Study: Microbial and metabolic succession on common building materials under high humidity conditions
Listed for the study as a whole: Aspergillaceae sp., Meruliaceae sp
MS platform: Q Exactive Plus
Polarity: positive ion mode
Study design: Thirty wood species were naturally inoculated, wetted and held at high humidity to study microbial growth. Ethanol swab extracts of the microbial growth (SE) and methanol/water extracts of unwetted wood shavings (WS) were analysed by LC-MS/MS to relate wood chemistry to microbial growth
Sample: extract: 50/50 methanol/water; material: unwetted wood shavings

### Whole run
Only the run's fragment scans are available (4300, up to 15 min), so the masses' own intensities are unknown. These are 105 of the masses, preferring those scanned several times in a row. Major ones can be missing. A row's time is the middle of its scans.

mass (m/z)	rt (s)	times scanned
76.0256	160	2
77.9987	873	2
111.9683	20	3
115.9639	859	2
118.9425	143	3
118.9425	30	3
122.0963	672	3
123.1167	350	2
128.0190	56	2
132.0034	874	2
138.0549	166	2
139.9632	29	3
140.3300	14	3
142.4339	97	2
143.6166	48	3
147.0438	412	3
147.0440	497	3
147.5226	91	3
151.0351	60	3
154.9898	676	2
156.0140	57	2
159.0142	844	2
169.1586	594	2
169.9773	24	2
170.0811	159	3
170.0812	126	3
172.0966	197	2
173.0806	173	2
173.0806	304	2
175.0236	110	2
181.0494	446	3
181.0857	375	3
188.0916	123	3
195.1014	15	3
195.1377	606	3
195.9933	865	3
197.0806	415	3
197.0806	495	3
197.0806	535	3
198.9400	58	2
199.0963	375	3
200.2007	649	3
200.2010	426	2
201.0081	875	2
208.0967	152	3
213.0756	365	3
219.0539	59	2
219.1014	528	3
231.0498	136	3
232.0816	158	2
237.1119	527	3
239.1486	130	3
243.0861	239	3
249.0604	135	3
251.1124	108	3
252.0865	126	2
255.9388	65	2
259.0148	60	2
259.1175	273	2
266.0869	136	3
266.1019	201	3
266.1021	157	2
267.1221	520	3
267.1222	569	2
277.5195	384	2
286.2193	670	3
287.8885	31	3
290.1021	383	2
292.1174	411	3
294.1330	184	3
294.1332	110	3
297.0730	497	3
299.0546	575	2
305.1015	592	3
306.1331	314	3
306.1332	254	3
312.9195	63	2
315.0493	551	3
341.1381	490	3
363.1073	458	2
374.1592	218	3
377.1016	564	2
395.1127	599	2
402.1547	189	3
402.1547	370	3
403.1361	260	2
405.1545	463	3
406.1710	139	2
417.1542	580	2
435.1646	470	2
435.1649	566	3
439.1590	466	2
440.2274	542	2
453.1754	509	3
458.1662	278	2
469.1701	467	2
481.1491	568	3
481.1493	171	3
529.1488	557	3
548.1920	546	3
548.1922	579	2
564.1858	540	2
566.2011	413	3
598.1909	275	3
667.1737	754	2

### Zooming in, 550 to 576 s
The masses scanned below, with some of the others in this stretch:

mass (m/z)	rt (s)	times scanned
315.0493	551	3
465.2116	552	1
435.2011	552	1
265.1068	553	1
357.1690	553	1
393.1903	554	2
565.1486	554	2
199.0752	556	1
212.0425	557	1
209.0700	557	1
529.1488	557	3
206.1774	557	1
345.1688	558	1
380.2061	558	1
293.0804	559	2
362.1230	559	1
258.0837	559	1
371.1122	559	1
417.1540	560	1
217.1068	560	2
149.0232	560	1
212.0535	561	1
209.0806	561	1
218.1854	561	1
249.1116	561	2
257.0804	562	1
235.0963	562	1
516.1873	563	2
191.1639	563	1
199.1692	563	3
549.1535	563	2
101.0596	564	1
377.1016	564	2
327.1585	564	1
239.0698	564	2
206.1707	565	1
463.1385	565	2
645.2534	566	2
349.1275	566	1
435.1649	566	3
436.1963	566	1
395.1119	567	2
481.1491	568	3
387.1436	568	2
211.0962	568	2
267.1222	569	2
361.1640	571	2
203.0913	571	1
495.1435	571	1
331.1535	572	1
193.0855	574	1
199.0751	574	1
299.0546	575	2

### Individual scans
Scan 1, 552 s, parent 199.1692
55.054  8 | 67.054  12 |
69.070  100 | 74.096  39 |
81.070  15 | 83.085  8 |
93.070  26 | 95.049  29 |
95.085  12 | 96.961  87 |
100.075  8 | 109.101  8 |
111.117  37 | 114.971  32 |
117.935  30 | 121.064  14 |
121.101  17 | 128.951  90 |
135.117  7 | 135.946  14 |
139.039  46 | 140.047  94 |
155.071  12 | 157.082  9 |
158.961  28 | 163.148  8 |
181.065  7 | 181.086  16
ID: Ion C12H23O2+, likely [M+H]+ of C12H22O2; structure open. Some main peaks are unassigned, so the spectrum may be mixed.

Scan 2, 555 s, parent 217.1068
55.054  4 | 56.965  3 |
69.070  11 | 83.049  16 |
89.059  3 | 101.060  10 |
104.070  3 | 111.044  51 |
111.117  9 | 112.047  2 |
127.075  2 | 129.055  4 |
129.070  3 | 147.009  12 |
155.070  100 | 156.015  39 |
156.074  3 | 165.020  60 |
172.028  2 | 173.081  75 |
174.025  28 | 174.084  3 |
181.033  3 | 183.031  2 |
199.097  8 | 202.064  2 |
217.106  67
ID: [M+H]+ of C10H16O5; a weak lead is Lactone G (AA-DEG), O=C1CCCCC(=O)OCCOCCO1 or something close to it.
Structure candidates, most likely first: Lactone G (AA-DEG), O=C1CCCCC(=O)OCCOCCO1 as [M+H]+ 0.44; bis(2-hydroxyethyl) hexanedioate, O=C(CCCCC(=O)OCCO)OCCO as [M+H-H2O]+ 0.07; 6-[2-(2-hydroxyethoxy)ethoxy]-6-oxohexanoic acid, O=C(O)CCCCC(=O)OCCOCCO as [M+H-H2O]+ 0.06; none of these 0.43
Peak assignments: m/z 217.106 precursor; m/z 199.097 C10H15O4+ (loss of H2O); m/z 173.081 C8H13O4+ (loss of C2H4O); m/z 155.070 C8H11O3+ (loss of C2H6O2); m/z 111.117 C8H15+ (loss of C2H2O5); m/z 111.044 C6H7O2+ (loss of C4H10O3); m/z 101.060 C5H9O2+ (loss of C5H8O3); m/z 83.049 C5H7O+ (loss of C5H10O4); m/z 69.070 C5H9+ (loss of C5H8O5)

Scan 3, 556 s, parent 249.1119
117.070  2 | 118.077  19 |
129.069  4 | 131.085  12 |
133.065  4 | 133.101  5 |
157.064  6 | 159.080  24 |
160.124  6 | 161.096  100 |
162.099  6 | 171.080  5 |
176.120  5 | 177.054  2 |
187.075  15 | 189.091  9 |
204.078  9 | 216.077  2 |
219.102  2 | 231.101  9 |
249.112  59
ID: Composition C14H17O4+; not identified further.
Peak assignments: m/z 249.112 precursor; m/z 231.101 C14H15O3+ (loss of H2O); m/z 189.091 C12H13O2+ (loss of C2H4O2); m/z 187.075 C12H11O2+ (loss of C2H6O2); m/z 171.080 C12H11O+ (loss of C2H6O3); m/z 161.096 C11H13O+ (loss of C3H4O3); m/z 159.080 C11H11O+ (loss of C3H6O3); m/z 157.064 C11H9O+ (loss of C3H8O3); m/z 133.101 C10H13+ (loss of C4H4O4); m/z 131.085 C10H11+ (loss of C4H6O4); m/z 129.069 C10H9+ (loss of C4H8O4); m/z 118.077 C9H10+•

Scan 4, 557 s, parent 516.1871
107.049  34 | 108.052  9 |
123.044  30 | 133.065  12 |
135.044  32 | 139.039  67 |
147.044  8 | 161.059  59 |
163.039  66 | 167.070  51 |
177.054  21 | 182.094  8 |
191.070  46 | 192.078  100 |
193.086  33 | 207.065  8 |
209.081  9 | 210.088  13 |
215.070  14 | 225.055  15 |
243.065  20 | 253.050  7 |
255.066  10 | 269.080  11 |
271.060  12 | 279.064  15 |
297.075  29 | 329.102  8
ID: Fragments with one fitting formula: 139.039 C7H7O3+, 123.044 C7H7O2+, 107.049 C7H7O+. Tentative formulas, best first: C26H30NO10+ 0.44; C27H34NO5S2+ 0.14. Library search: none.

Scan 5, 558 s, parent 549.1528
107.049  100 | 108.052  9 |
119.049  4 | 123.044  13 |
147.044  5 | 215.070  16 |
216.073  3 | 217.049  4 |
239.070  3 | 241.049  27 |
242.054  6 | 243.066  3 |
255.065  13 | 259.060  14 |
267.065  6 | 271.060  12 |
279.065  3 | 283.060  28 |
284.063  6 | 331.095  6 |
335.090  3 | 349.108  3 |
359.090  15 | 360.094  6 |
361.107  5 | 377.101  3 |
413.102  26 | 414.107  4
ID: Ion C33H25O8+, likely [M+H]+ of C33H24O8; structure open.
Peak assignments: m/z 413.102 C25H17O6+ (loss of C8H8O2); m/z 361.107 C22H17O5+ (loss of C11H8O3); m/z 359.090 C22H15O5+ (loss of C11H10O3); m/z 331.095 C21H15O4+; m/z 283.060 C16H11O5+; m/z 271.060 C15H11O5+; m/z 267.065 C16H11O4+; m/z 259.060 C14H11O5+; m/z 255.065 C15H11O4+; m/z 241.049 C14H9O4+; m/z 217.049 C12H9O4+; m/z 215.070 C13H11O3+; m/z 147.044 C9H7O2+; m/z 123.044 C7H7O2+; m/z 107.049 C7H7O+

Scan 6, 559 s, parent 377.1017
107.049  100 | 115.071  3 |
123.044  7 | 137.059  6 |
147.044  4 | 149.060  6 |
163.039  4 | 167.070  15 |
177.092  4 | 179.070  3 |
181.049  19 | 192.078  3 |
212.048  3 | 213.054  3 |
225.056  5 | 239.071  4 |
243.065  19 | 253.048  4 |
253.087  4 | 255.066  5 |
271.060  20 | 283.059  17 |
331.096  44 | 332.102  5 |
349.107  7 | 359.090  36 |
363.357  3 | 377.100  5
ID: Composition C22H17O6+; not identified further.
Peak assignments: m/z 377.100 precursor; m/z 359.090 C22H15O5+ (loss of H2O); m/z 349.107 C21H17O5+ (loss of CO); m/z 331.096 C21H15O4+ (loss of CH2O2); m/z 283.059 C16H11O5+ (loss of C6H6O); m/z 271.060 C15H11O5+ (loss of C7H6O); m/z 255.066 C15H11O4+ (loss of C7H6O2); m/z 243.065 C14H11O4+ (loss of C8H6O2); m/z 181.049 C9H9O4+ (loss of C13H8O2); m/z 149.060 C9H9O2+; m/z 147.044 C9H7O2+; m/z 137.059 C8H9O2+; m/z 123.044 C7H7O2+; m/z 107.049 C7H7O+

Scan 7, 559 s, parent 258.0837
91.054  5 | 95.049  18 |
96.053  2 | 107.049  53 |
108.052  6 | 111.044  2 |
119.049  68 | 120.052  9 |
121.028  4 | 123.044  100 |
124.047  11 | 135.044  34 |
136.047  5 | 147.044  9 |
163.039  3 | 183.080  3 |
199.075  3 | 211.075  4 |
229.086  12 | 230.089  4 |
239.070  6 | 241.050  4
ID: Fragments with one fitting formula: 123.044 C7H7O2+, 107.049 C7H7O+, 95.049 C6H7O+. Formula: undetermined. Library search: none.

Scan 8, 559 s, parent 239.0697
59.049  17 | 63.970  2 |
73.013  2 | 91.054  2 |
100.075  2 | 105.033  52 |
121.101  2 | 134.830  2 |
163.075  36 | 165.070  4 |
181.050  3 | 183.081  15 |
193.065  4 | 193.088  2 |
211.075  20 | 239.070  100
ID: Composition C15H11O3+; not identified further.
Peak assignments: m/z 239.070 precursor; m/z 211.075 C14H11O2+ (loss of CO); m/z 193.065 C14H9O+ (loss of CH2O2); m/z 183.081 C13H11O+ (loss of C2O2); m/z 165.070 C13H9+ (loss of C2H2O3); m/z 105.033 C7H5O+ (loss of C8H6O2); m/z 91.054 C7H7+ (loss of C8H4O3)

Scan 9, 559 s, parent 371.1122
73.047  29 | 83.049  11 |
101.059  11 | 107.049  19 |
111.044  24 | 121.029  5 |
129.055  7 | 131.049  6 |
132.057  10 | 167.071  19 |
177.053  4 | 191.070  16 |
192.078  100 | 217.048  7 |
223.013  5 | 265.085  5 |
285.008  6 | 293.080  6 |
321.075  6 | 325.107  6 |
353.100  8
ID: Ion C20H19O7+, likely [M+H]+ of C20H18O7; structure open.
Peak assignments: m/z 325.107 C19H17O5+ (loss of CH2O2); m/z 321.075 C19H13O5+; m/z 293.080 C18H13O4+ (loss of C2H6O3); m/z 265.085 C17H13O3+ (loss of C3H6O4); m/z 192.078 C11H12O3+•; m/z 191.070 C11H11O3+ (loss of C9H8O4); m/z 177.053 C10H9O3+ (loss of C10H10O4); m/z 167.071 C9H11O3+; m/z 132.057 C9H8O+•; m/z 131.049 C9H7O+; m/z 129.055 C6H9O3+; m/z 121.029 C7H5O2+; m/z 111.044 C6H7O2+; m/z 107.049 C7H7O+; m/z 101.059 C5H9O2+; m/z 83.049 C5H7O+

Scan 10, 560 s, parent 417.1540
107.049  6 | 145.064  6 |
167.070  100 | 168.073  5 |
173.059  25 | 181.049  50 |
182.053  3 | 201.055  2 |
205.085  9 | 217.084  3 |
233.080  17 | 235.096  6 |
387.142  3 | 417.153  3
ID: [M+H-H2O]+ of C22H26O9; best candidate, uncertain: Ciwujiatone, COc1cc(C(=O)C2COC(c3cc(OC)c(O)c(OC)c3)C2CO)cc(OC)c1O. Class: Furanoid lignans.
Structure candidates for C22H26O9 [M+H-H2O]+, most likely first: Ciwujiatone, COc1cc(C(=O)C2COC(c3cc(OC)c(O)c(OC)c3)C2CO)cc(OC)c1O 0.57; COc1cc(C2OCC3C2COC3(O)c2cc(OC)c(O)c(OC)c2)cc(OC)c1O (in silico) 0.03; none of these 0.40
Peak assignments: m/z 417.153 precursor; m/z 235.096 C13H15O4+ (loss of C9H10O4); m/z 233.080 C13H13O4+ (loss of C9H12O4); m/z 205.085 C12H13O3+; m/z 181.049 C9H9O4+; m/z 173.059 C11H9O2+; m/z 167.070 C9H11O3+; m/z 145.064 C10H9O+; m/z 107.049 C7H7O+

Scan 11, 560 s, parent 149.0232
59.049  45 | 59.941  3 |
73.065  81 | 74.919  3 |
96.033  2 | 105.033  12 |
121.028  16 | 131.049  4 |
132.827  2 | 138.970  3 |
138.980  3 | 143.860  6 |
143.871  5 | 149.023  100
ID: Composition C8H5O3+; not identified further. May be an in-source fragment.

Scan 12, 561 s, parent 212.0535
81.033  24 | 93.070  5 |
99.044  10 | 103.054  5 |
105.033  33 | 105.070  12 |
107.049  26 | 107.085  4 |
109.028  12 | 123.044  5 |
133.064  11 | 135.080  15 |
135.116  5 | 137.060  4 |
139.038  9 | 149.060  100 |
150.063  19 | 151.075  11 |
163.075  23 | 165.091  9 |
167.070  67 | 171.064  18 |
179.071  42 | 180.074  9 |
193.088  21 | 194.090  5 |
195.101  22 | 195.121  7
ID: Fragments with one fitting formula: 139.038 C7H7O3+, 123.044 C7H7O2+, 109.028 C6H5O2+, 107.049 C7H7O+, 99.044 C5H7O2+, 81.033 C5H5O+. Formula: undetermined. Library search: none.

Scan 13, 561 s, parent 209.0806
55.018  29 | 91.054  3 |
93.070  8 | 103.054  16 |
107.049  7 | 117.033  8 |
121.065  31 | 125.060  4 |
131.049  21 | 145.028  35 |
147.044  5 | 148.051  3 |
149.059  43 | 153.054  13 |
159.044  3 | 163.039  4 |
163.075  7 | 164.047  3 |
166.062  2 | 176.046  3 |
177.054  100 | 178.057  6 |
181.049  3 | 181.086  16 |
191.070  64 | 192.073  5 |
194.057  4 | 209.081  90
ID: [M+H]+ of Sinapaldehyde (C11H12O4); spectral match. COc1cc(C=CC=O)cc(OC)c1O.
Peak assignments: m/z 209.081 precursor; m/z 191.070 C11H11O3+ (loss of H2O); m/z 177.054 C10H9O3+ feruloyl acylium; m/z 153.054 C8H9O3+ (*c1cc(OC)c(O)c(OC)c1); m/z 149.059 C9H9O2+ (loss of C2H4O2); m/z 147.044 C9H7O2+ coumaroyl acylium; m/z 145.028 C9H5O2+; m/z 131.049 C9H7O+ (loss of C2H6O3); m/z 121.065 C8H9O+ (loss of C3H4O3); m/z 117.033 C8H5O+ (loss of C3H8O3); m/z 107.049 C7H7O+ (loss of C4H6O3); m/z 103.054 C8H7+ (loss of C3H6O4); m/z 93.070 C7H9+ (loss of C4H4O4); m/z 91.054 C7H7+ benzyl/tropylium; m/z 55.018 C3H3O+ (loss of C8H10O3)

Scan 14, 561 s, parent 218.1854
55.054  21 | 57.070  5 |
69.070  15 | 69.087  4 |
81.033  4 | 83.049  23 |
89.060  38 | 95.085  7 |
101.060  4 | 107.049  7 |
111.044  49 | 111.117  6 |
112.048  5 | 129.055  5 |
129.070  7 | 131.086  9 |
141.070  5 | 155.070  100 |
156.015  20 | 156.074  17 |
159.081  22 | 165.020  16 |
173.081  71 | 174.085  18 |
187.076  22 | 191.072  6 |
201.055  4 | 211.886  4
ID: Fragments with one fitting formula: 111.117 C8H15+, 89.060 C4H9O2+, 69.070 C5H9+, 57.070 C4H9+, 55.054 C4H7+. Formula: undetermined. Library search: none.

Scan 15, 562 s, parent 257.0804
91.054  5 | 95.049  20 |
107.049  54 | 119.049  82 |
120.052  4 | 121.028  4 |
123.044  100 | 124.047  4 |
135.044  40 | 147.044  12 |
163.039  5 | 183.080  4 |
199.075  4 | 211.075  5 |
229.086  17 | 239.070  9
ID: Composition C15H13O4+; not identified further. May be an in-source fragment.
Peak assignments: m/z 239.070 C15H11O3+ (loss of H2O); m/z 229.086 C14H13O3+ (loss of CO); m/z 211.075 C14H11O2+ (loss of CH2O2); m/z 163.039 C9H7O3+ (loss of C6H6O); m/z 147.044 C9H7O2+ (loss of C6H6O2); m/z 135.044 C8H7O2+ (loss of C7H6O2); m/z 123.044 C7H7O2+ (loss of C8H6O2); m/z 119.049 C8H7O+ (loss of C7H6O3); m/z 107.049 C7H7O+ (loss of C8H6O3); m/z 95.049 C6H7O+ (loss of C9H6O3); m/z 91.054 C7H7+ (loss of C8H6O4)

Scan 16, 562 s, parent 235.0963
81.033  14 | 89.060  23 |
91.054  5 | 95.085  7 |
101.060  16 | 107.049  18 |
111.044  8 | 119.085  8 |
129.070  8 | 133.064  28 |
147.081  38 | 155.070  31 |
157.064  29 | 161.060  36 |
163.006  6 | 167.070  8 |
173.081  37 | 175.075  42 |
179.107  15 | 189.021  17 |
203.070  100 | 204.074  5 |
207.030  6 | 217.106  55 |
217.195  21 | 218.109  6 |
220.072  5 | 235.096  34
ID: Ion C13H15O4+, likely [M+H]+ of C13H14O4; structure open.
Peak assignments: m/z 235.096 precursor; m/z 203.070 C12H11O3+ (loss of CH4O); m/z 179.107 C11H15O2+ (loss of C2O2); m/z 175.075 C11H11O2+ (loss of C2H4O2); m/z 167.070 C9H11O3+ (loss of C4H4O); m/z 161.060 C10H9O2+ (loss of C3H6O2); m/z 157.064 C11H9O+ (loss of C2H6O3); m/z 155.070 C8H11O3+ (loss of C5H4O); m/z 147.081 C10H11O+ (loss of C3H4O3); m/z 133.064 C9H9O+ (loss of C4H6O3); m/z 129.070 C10H9+ (loss of C3H6O4); m/z 119.085 C9H11+ (loss of C4H4O4); m/z 111.044 C6H7O2+ (loss of C7H8O2); m/z 107.049 C7H7O+ (loss of C6H8O3); m/z 101.060 C5H9O2+ (loss of C8H6O2); m/z 95.085 C7H11+ (loss of C6H4O4); m/z 91.054 C7H7+ (loss of C6H8O4); m/z 89.060 C4H9O2+ (loss of C9H6O2); m/z 81.033 C5H5O+ (loss of C8H10O3)

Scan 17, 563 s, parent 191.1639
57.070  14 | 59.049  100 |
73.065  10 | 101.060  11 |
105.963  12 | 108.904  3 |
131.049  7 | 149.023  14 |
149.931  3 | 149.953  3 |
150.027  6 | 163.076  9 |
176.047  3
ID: Ion C10H23O3+, likely [M+H]+ of C10H22O3; structure open.
Structure candidates for C10H22O3 [M+H]+, most likely first: 1-(1-butoxypropan-2-yloxy)propan-2-ol, CCCCOCC(C)OCC(C)O 0.17; 3-(3-butoxypropoxy)propan-1-ol, CCCCOCCCOCCCO (in silico) 0.03; none of these 0.80
Peak assignments: m/z 101.060 C5H9O2+; m/z 73.065 C4H9O+ (loss of C6H14O2); m/z 59.049 C3H7O+ (loss of C7H16O2); m/z 57.070 C4H9+ (loss of C6H14O3)

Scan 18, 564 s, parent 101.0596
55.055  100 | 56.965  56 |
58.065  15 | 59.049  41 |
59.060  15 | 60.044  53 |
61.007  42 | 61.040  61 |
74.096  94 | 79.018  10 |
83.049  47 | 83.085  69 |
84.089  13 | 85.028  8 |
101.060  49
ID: Ion C5H9O2+, likely [M+H]+ of C5H8O2; structure open.

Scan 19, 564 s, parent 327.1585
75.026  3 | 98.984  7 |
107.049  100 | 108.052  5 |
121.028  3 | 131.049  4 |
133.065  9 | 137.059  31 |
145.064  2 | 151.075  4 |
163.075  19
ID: Ion formula probably C20H23O4+. Another ion of the same compound would help confirm this.
Peak assignments: m/z 163.075 C10H11O2+ (loss of C10H12O2); m/z 151.075 C9H11O2+ (loss of C11H12O2); m/z 137.059 C8H9O2+ (loss of C12H14O2); m/z 133.065 C9H9O+ (loss of C11H14O3); m/z 107.049 C7H7O+

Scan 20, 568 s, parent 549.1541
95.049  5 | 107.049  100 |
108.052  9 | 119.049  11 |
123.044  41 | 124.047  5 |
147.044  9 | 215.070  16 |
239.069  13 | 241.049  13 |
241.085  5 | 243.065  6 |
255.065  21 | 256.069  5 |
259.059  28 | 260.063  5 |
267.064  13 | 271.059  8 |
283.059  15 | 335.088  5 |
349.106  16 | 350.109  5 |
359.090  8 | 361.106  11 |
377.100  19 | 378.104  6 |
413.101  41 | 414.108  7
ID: Ion C33H25O8+, likely [M+H]+ of C33H24O8; structure open.
Peak assignments: m/z 413.101 C25H17O6+ (loss of C8H8O2); m/z 377.100 C22H17O6+ (loss of C11H8O2); m/z 361.106 C22H17O5+ (loss of C11H8O3); m/z 359.090 C22H15O5+ (loss of C11H10O3); m/z 349.106 C21H17O5+; m/z 283.059 C16H11O5+; m/z 271.059 C15H11O5+; m/z 267.064 C16H11O4+; m/z 259.059 C14H11O5+; m/z 255.065 C15H11O4+; m/z 243.065 C14H11O4+; m/z 241.085 C15H13O3+; m/z 241.049 C14H9O4+; m/z 239.069 C15H11O3+; m/z 215.070 C13H11O3+; m/z 147.044 C9H7O2+; m/z 123.044 C7H7O2+; m/z 119.049 C8H7O+; m/z 107.049 C7H7O+; m/z 95.049 C6H7O+

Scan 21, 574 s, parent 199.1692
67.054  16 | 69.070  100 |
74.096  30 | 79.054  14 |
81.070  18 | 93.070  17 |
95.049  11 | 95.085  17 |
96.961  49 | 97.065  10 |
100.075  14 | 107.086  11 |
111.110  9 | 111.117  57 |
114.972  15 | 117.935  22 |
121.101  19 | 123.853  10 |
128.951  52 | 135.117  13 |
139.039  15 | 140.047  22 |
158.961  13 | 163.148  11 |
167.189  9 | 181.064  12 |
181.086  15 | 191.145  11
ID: Ion C12H23O2+, likely [M+H]+ of C12H22O2; structure open.
Peak assignments: m/z 163.148 C12H19+ (loss of 2 H2O); m/z 135.117 C10H15+; m/z 121.101 C9H13+; m/z 111.117 C8H15+ (loss of C4H8O2); m/z 107.086 C8H11+; m/z 97.065 C6H9O+ (loss of C6H14O); m/z 95.085 C7H11+ (loss of C5H12O2); m/z 95.049 C6H7O+; m/z 93.070 C7H9+; m/z 81.070 C6H9+ (loss of C6H14O2); m/z 79.054 C6H7+; m/z 69.070 C5H9+ (loss of C7H14O2); m/z 67.054 C5H7+ (loss of C7H16O2)

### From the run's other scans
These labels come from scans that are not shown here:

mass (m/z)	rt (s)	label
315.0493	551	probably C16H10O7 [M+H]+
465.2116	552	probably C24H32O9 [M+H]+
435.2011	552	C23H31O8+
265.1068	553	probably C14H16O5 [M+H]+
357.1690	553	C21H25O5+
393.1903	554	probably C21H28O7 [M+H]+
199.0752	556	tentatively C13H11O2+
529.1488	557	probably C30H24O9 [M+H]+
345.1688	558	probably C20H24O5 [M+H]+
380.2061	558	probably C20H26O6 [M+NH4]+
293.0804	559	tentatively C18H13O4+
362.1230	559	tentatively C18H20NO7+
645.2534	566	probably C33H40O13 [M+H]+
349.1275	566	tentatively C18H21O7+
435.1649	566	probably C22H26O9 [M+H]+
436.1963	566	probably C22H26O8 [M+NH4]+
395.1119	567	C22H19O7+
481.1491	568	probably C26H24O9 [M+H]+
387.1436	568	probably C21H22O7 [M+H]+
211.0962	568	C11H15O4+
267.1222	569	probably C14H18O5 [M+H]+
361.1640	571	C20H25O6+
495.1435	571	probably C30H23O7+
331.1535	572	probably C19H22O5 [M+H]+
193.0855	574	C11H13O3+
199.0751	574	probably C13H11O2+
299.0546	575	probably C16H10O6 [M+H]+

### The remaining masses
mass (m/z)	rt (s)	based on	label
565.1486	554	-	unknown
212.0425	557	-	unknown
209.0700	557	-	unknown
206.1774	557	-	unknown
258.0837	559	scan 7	unknown
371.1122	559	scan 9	probably C20H18O7 [M+H]+
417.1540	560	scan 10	tentatively Ciwujiatone, C22H26O9 [M+H-H2O]+
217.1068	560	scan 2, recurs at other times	tentatively Lactone G (AA-DEG) or an isomer, C10H16O5 [M+H]+, usually a lab contaminant (perhaps background, or a peak's tail)
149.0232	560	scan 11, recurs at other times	probably C8H5O3+ (perhaps background, or a peak's tail)
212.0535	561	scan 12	unknown
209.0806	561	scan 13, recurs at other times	putatively Sinapaldehyde, C11H12O4 [M+H]+ (perhaps background, or a peak's tail)
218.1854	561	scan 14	unknown
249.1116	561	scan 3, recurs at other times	C14H17O4+ (perhaps background, or a peak's tail)
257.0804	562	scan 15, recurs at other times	C15H13O4+ (perhaps background, or a peak's tail)
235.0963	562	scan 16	probably C13H14O4 [M+H]+
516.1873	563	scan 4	unknown
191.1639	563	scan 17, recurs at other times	probably C10H22O3 [M+H]+ (perhaps background, or a peak's tail)
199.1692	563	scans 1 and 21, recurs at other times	probably C12H22O2 [M+H]+ (the spectrum may be mixed) (perhaps background, or a peak's tail)
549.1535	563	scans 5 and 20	probably C33H24O8 [M+H]+
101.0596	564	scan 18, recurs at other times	probably C5H8O2 [M+H]+ (perhaps background, or a peak's tail)
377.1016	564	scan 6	C22H17O6+
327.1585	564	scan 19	tentatively C20H23O4+
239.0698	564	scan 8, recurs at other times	C15H11O3+ (perhaps background, or a peak's tail)
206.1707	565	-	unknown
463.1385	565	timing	probably [M+H-H2O]+ of the molecule that gives 481.1491 (C26H24O9)
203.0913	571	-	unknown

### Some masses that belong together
- At 568 s, 2 masses probably come from one molecule, C26H24O9: 481.1491 [M+H]+ and 463.1385 [M+H-H2O]+.